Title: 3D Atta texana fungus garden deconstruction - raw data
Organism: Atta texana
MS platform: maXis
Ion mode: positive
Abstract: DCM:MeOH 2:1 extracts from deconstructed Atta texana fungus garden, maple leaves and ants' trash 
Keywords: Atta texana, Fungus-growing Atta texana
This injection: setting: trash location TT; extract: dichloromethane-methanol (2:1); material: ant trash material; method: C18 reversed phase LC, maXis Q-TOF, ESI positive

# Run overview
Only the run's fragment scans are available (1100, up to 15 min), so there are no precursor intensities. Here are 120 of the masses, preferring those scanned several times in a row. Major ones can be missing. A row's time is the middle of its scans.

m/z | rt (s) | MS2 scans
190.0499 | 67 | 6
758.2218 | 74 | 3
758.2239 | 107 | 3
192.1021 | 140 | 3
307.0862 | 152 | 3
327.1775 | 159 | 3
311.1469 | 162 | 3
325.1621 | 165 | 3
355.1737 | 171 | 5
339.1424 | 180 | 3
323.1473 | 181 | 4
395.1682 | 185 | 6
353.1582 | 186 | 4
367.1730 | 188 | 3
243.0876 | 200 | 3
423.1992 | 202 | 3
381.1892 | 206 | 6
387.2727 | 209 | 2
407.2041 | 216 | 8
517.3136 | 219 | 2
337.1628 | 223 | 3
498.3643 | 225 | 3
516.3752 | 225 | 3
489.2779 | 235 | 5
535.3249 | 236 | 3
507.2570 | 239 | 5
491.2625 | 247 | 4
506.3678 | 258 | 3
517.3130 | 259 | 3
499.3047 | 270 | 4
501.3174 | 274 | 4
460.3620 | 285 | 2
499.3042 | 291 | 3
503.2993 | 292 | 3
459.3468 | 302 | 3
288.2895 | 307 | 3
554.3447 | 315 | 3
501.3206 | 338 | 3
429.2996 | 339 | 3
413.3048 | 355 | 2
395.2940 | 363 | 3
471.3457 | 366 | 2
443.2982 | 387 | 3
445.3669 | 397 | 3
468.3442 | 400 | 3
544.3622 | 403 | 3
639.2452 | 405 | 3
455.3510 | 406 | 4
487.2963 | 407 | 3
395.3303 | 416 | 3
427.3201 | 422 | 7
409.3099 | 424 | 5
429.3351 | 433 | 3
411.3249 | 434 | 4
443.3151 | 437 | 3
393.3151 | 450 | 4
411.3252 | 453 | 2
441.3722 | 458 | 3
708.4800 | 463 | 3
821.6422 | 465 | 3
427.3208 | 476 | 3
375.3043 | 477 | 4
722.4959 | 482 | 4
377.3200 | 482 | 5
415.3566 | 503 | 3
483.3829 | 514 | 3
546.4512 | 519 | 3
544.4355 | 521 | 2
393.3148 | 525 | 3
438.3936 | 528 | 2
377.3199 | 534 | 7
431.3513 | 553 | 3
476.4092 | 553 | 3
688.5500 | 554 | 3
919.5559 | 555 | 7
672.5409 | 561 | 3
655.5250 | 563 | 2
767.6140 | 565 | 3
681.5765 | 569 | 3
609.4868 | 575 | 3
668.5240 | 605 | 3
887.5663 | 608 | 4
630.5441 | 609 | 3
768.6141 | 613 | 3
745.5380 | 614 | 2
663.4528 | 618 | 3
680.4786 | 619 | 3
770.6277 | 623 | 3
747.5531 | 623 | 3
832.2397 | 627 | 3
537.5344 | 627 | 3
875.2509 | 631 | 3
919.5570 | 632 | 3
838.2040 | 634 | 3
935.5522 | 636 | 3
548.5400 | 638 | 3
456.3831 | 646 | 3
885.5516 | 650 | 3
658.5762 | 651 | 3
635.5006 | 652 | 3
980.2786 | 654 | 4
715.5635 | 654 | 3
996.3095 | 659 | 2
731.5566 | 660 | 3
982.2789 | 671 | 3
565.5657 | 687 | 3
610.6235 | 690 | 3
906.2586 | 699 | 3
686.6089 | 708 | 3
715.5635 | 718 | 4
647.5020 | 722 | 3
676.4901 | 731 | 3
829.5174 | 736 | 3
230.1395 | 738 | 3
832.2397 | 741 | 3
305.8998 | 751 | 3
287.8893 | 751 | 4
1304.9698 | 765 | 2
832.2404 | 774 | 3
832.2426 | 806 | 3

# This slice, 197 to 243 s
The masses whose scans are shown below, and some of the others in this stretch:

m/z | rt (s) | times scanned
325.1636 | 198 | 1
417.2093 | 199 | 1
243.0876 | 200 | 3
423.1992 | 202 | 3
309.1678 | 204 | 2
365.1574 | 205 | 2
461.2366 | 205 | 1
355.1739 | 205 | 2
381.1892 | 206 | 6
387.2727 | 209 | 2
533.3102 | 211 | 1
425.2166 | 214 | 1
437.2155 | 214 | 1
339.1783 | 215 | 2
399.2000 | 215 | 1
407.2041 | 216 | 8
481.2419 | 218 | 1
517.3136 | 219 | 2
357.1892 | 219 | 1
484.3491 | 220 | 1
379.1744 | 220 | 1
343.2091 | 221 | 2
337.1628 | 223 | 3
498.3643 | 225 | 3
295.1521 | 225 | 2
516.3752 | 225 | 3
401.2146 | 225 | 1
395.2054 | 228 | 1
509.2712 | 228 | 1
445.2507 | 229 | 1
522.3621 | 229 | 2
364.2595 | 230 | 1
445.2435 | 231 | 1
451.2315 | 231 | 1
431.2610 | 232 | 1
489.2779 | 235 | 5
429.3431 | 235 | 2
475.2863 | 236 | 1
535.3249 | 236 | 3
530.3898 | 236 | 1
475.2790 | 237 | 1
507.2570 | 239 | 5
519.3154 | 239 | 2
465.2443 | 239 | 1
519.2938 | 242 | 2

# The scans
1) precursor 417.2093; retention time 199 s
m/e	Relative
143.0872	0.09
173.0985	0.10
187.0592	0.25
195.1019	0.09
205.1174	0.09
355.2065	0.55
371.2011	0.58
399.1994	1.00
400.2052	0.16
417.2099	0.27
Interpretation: Neutral losses: H2O to 399.1994.

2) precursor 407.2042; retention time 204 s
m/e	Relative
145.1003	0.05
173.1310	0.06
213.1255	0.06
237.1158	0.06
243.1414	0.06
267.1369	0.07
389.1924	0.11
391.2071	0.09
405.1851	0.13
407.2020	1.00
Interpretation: Tentative composition C20H32NaO7+.

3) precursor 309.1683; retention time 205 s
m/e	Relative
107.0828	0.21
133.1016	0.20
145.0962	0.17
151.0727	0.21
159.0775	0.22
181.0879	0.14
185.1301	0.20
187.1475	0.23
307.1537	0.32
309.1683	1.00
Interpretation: Tentative composition C17H25O5+.

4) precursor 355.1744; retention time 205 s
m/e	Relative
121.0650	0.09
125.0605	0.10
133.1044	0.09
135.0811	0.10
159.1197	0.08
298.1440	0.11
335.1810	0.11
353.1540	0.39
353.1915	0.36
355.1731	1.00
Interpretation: Small ions: 135.0811 C9H11O+, 121.0650 C8H9O+.

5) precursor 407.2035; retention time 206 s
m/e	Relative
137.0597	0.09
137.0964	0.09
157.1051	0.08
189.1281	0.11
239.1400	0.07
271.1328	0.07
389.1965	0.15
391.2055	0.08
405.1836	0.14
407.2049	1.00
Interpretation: Tentative composition C20H32NaO7+.

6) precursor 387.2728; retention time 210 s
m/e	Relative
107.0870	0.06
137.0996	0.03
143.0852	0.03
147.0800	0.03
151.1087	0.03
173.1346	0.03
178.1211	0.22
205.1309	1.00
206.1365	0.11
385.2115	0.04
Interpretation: Composition C20H36N4NaO2+; not identified further. A better scan would help confirm this. Estimated probability 0.95.
Annotated peaks: 205.1309: C10H18N2NaO+

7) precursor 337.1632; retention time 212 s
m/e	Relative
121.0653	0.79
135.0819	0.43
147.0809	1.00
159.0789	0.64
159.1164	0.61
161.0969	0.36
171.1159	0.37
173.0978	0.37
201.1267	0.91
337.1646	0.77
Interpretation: Tentative composition C18H25O6+.

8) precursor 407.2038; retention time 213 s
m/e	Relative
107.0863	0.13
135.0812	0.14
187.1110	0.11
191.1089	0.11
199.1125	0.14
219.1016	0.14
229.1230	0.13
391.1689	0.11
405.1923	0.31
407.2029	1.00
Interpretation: Tentative composition C20H32NaO7+.

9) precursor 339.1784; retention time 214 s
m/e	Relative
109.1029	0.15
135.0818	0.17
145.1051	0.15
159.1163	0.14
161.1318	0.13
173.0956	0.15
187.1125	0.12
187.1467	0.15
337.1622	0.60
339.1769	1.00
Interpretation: Neutral losses: C6H12O6 to 159.1163. Small ions: 161.1318 C12H17+, 159.1163 C12H15+.

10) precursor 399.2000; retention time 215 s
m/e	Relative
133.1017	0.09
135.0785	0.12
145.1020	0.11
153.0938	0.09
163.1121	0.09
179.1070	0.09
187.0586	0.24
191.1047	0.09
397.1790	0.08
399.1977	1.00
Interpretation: Small ions: 163.1121 C11H15O+, 133.1017 C10H13+.

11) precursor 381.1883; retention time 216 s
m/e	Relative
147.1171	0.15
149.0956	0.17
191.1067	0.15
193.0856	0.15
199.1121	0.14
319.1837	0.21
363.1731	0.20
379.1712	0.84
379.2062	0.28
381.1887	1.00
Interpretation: Tentative composition C18H30NaO7+.

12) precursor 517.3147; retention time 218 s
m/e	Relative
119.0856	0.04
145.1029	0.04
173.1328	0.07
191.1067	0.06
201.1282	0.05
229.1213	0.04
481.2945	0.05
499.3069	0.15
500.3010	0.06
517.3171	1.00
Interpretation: Composition C30H45O7+; not identified further.

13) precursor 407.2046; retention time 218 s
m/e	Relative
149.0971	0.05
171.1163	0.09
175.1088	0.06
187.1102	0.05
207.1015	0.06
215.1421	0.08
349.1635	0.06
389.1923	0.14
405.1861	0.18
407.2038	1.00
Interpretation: Tentative composition C22H31O7+. A better scan would help confirm this.

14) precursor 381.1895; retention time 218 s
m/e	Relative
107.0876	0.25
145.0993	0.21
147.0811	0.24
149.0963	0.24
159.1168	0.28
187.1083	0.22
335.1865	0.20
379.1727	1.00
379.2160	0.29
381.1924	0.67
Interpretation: Tentative composition C20H29O7+.

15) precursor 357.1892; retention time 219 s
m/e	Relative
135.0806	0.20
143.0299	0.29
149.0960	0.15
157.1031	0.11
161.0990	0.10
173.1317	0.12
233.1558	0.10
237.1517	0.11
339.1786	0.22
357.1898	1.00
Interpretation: Tentative composition C18H29O7+. This ion alone may not settle the call.

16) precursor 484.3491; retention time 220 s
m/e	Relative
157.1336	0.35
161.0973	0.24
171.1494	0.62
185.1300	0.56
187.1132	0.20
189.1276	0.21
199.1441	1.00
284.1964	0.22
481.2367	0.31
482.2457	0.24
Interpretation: Small ions: 171.1494 C9H19N2O+, 157.1336 C8H17N2O+.

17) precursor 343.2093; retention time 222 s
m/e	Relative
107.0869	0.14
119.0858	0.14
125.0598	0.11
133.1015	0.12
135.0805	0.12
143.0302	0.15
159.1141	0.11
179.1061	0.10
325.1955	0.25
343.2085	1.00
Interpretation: Tentative composition C16H32NaO6+. A better scan would help confirm this. Estimated probability 0.80.
Annotated peaks: 343.2085: precursor | 179.1061: C11H15O2+ | 135.0805: C9H11O+ | 133.1015: C10H13+ | 125.0598: C7H9O2+ | 119.0858: C9H11+

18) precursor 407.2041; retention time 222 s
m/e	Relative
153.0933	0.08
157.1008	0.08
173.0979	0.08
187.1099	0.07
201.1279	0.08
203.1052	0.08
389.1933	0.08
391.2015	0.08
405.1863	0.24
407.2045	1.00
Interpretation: Tentative composition C20H32NaO7+.

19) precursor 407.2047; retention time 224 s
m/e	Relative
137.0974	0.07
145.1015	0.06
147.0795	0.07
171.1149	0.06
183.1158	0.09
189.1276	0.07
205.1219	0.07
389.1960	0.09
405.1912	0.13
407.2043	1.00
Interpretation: Tentative composition C22H31O7+.

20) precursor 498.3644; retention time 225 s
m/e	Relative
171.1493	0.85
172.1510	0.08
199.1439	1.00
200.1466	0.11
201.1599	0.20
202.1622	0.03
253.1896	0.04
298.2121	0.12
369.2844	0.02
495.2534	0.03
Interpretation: C25H48N5O5+; most likely C25H47N5O5 as [M+H]+. No structure assigned. Estimated probability 0.80. Class: Carboxylic acids and derivatives.
Annotated peaks: 298.2121: C15H28N3O3+ | 201.1599: C10H21N2O2+ | 199.1439: C10H19N2O2+ | 171.1493: C9H19N2O+
Chance of each structure for C25H47N5O5 [M+H]+: CC(C)C(C=O)NC(=O)C(NC(=O)C(NC(=O)C(NC(=O)C(N)C(C)C)C(C)C)C(C)C)C(C)C (in silico) (0.12) | not listed (0.88)

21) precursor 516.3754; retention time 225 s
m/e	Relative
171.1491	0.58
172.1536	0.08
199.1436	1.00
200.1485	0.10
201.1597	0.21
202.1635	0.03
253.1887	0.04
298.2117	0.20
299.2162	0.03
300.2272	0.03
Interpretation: Tentative composition C25H50N5O6+. This ion alone may not settle the call. Estimated probability 0.74.
Annotated peaks: 298.2117: C15H28N3O3+ | 201.1597: C10H21N2O2+ | 199.1436: C10H19N2O2+ | 171.1491: C9H19N2O+

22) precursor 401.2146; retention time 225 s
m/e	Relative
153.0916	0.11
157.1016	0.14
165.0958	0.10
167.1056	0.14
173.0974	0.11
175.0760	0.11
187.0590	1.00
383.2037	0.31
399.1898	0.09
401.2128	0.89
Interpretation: Neutral losses: H2O to 383.2037. Small ions: 157.1016 C12H13+, 153.0916 C9H13O2+.

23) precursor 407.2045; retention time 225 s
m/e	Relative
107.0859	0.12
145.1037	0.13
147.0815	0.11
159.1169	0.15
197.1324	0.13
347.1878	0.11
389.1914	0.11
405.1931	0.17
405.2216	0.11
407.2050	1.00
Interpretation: Tentative composition C22H31O7+. A better scan would help confirm this.

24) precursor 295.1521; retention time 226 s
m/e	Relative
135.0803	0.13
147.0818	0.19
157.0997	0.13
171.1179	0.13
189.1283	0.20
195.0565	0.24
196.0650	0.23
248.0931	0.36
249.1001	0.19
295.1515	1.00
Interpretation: Small ions: 135.0803 C9H11O+.

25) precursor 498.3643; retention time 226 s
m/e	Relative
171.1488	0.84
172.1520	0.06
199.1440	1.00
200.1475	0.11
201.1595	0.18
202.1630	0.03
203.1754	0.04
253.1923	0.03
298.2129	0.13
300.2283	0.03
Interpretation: C25H48N5O5+; most likely C25H47N5O5 as [M+H]+. No structure assigned. Estimated probability 0.80. Class: Carboxylic acids and derivatives.
Annotated peaks: 298.2129: C15H28N3O3+ | 203.1754: C10H23N2O2+ | 201.1595: C10H21N2O2+ | 199.1440: C10H19N2O2+ | 171.1488: C9H19N2O+
Chance of each structure for C25H47N5O5 [M+H]+: CC(C)C(C=O)NC(=O)C(NC(=O)C(NC(=O)C(NC(=O)C(N)C(C)C)C(C)C)C(C)C)C(C)C (in silico) (0.12) | not listed (0.88)

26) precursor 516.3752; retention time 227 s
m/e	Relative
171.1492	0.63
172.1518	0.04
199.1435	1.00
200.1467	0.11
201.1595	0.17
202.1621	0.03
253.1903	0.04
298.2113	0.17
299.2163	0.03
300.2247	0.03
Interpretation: Tentative composition C25H50N5O6+. This ion alone may not settle the call. Estimated probability 0.74.
Annotated peaks: 298.2113: C15H28N3O3+ | 201.1595: C10H21N2O2+ | 199.1435: C10H19N2O2+ | 171.1492: C9H19N2O+

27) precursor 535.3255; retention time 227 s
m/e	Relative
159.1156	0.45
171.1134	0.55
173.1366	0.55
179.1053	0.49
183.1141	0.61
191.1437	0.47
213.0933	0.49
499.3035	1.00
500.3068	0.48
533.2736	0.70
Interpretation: Tentative composition C30H47O8+. This ion alone may not settle the call.

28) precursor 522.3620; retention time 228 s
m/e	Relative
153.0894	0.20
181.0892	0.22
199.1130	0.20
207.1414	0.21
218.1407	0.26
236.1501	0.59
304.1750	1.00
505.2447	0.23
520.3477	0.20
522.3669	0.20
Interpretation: No confident match or formula.

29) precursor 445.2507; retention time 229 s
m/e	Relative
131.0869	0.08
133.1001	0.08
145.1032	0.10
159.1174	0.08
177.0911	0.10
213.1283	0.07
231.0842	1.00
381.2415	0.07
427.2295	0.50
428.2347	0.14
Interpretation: Small ions: 159.1174 C12H15+.

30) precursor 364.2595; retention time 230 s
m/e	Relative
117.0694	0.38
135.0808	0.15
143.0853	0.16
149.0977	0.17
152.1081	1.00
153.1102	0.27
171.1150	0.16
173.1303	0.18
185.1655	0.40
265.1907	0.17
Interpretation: Small ions: 143.0853 C11H11+, 135.0808 C9H11O+, 117.0694 C9H9+.

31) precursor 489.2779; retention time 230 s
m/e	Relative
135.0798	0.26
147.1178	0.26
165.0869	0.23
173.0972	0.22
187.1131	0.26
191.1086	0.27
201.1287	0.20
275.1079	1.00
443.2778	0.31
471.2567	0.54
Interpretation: Unknown.

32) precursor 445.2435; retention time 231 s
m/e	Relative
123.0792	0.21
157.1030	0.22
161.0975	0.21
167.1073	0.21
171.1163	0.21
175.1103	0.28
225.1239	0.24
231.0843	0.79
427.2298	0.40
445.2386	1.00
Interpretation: Small ions: 171.1163 C13H15+, 167.1073 C10H15O2+.

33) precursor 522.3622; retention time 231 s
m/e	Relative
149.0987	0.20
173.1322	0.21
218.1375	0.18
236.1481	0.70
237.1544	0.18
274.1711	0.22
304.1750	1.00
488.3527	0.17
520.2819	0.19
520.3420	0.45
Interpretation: Small ions: 173.1322 C13H17+.

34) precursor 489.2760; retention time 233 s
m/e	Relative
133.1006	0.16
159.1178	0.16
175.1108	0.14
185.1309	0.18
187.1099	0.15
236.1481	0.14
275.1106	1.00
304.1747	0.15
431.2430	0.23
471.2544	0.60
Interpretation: Small ions: 133.1006 C10H13+.

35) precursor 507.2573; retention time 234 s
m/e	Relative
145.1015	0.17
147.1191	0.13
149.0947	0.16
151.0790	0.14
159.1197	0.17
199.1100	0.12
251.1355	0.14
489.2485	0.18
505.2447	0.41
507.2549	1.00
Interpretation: Neutral losses: H2O to 489.2485. Small ions: 145.1015 C11H13+.

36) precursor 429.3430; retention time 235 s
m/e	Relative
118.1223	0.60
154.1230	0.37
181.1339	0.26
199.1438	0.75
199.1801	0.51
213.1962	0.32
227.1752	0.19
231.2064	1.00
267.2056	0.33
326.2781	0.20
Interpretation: C22H45N4O4+; most likely C22H44N4O4 as [M+H]+. No structure assigned. Estimated probability 0.97.
Annotated peaks: 267.2056: C15H27N2O2+ | 231.2064: C12H27N2O2+ | 227.1752: C12H23N2O2+ | 213.1962: C12H25N2O+ | 199.1801: C11H23N2O+ | 199.1438: C10H19N2O2+ | 181.1339: C10H17N2O+ | 154.1230: C9H16NO+ | 118.1223: C6H16NO+

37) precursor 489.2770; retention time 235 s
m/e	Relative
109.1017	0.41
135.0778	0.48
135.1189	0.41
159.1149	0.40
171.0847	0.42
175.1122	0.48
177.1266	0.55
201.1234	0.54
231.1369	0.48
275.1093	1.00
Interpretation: Small ions: 109.1017 C8H13+.

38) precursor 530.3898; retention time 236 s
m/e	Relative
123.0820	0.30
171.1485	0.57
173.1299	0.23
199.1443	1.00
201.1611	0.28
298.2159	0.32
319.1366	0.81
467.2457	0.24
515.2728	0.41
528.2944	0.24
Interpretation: Unknown.

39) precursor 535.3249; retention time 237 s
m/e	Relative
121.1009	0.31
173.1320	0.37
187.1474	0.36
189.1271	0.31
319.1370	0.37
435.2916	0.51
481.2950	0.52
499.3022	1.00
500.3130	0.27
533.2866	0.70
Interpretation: Tentative composition C30H47O8+.

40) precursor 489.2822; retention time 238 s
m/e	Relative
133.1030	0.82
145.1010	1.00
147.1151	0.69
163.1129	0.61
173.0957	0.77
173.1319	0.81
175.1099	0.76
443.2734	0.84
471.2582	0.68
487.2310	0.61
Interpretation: Tentative composition C26H42NaO7+. Estimated probability 0.81.
Annotated peaks: 175.1099: C10H16NaO+ | 173.1319: C13H17+ | 173.0957: C12H13O+ | 145.1010: C11H13+

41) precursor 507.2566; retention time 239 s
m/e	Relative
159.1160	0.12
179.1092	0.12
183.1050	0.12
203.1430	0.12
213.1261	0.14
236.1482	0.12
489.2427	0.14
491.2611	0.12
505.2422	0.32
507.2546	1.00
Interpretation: Small ions: 159.1160 C12H15+.

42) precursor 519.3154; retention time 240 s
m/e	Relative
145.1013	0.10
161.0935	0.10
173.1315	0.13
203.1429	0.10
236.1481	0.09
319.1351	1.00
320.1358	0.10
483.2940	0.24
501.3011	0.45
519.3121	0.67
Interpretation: Neutral losses: 2 H2O to 483.2940. Small ions: 173.1315 C13H17+, 145.1013 C11H13+.

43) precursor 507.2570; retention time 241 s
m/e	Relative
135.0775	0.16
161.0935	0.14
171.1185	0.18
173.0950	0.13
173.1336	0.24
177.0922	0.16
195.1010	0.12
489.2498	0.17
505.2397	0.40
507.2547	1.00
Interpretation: Not annotated.

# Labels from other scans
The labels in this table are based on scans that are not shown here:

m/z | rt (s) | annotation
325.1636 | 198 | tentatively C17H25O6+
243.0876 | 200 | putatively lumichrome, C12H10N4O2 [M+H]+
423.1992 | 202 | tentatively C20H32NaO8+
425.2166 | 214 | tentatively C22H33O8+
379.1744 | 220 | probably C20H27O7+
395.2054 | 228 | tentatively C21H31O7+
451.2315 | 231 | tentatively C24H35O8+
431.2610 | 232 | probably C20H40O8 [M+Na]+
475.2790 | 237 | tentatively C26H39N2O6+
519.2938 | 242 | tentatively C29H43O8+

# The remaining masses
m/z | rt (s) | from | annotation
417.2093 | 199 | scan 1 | unlabelled
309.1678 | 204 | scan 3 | tentatively C17H25O5+
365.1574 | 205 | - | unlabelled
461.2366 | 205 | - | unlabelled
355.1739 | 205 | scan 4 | unlabelled
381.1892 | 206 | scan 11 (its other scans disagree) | tentatively C18H30NaO7+
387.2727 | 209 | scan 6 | probably C20H36N4NaO2+
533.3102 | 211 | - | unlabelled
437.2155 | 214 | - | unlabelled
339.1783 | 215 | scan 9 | unlabelled
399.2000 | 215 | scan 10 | unlabelled
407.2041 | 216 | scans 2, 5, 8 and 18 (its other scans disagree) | tentatively C20H32NaO7+
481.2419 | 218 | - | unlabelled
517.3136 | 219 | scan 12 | probably C30H45O7+
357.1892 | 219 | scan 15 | tentatively C18H29O7+
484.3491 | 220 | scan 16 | unlabelled
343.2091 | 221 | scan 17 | tentatively C16H32NaO6+
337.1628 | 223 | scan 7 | tentatively C18H25O6+
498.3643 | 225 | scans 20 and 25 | probably C25H47N5O5 [M+H]+
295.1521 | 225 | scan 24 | unlabelled
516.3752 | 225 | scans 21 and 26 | tentatively C25H50N5O6+
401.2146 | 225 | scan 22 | unlabelled
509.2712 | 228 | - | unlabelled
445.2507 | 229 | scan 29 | unlabelled
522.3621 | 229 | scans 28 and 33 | unlabelled
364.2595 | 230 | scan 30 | unlabelled
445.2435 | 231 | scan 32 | unlabelled
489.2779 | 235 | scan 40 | tentatively C26H42NaO7+
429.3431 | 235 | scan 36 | probably C22H44N4O4 [M+H]+
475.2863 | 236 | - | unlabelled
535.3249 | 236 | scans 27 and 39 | tentatively C30H47O8+
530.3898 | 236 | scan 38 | unlabelled
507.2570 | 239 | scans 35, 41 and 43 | unlabelled
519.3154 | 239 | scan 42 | unlabelled
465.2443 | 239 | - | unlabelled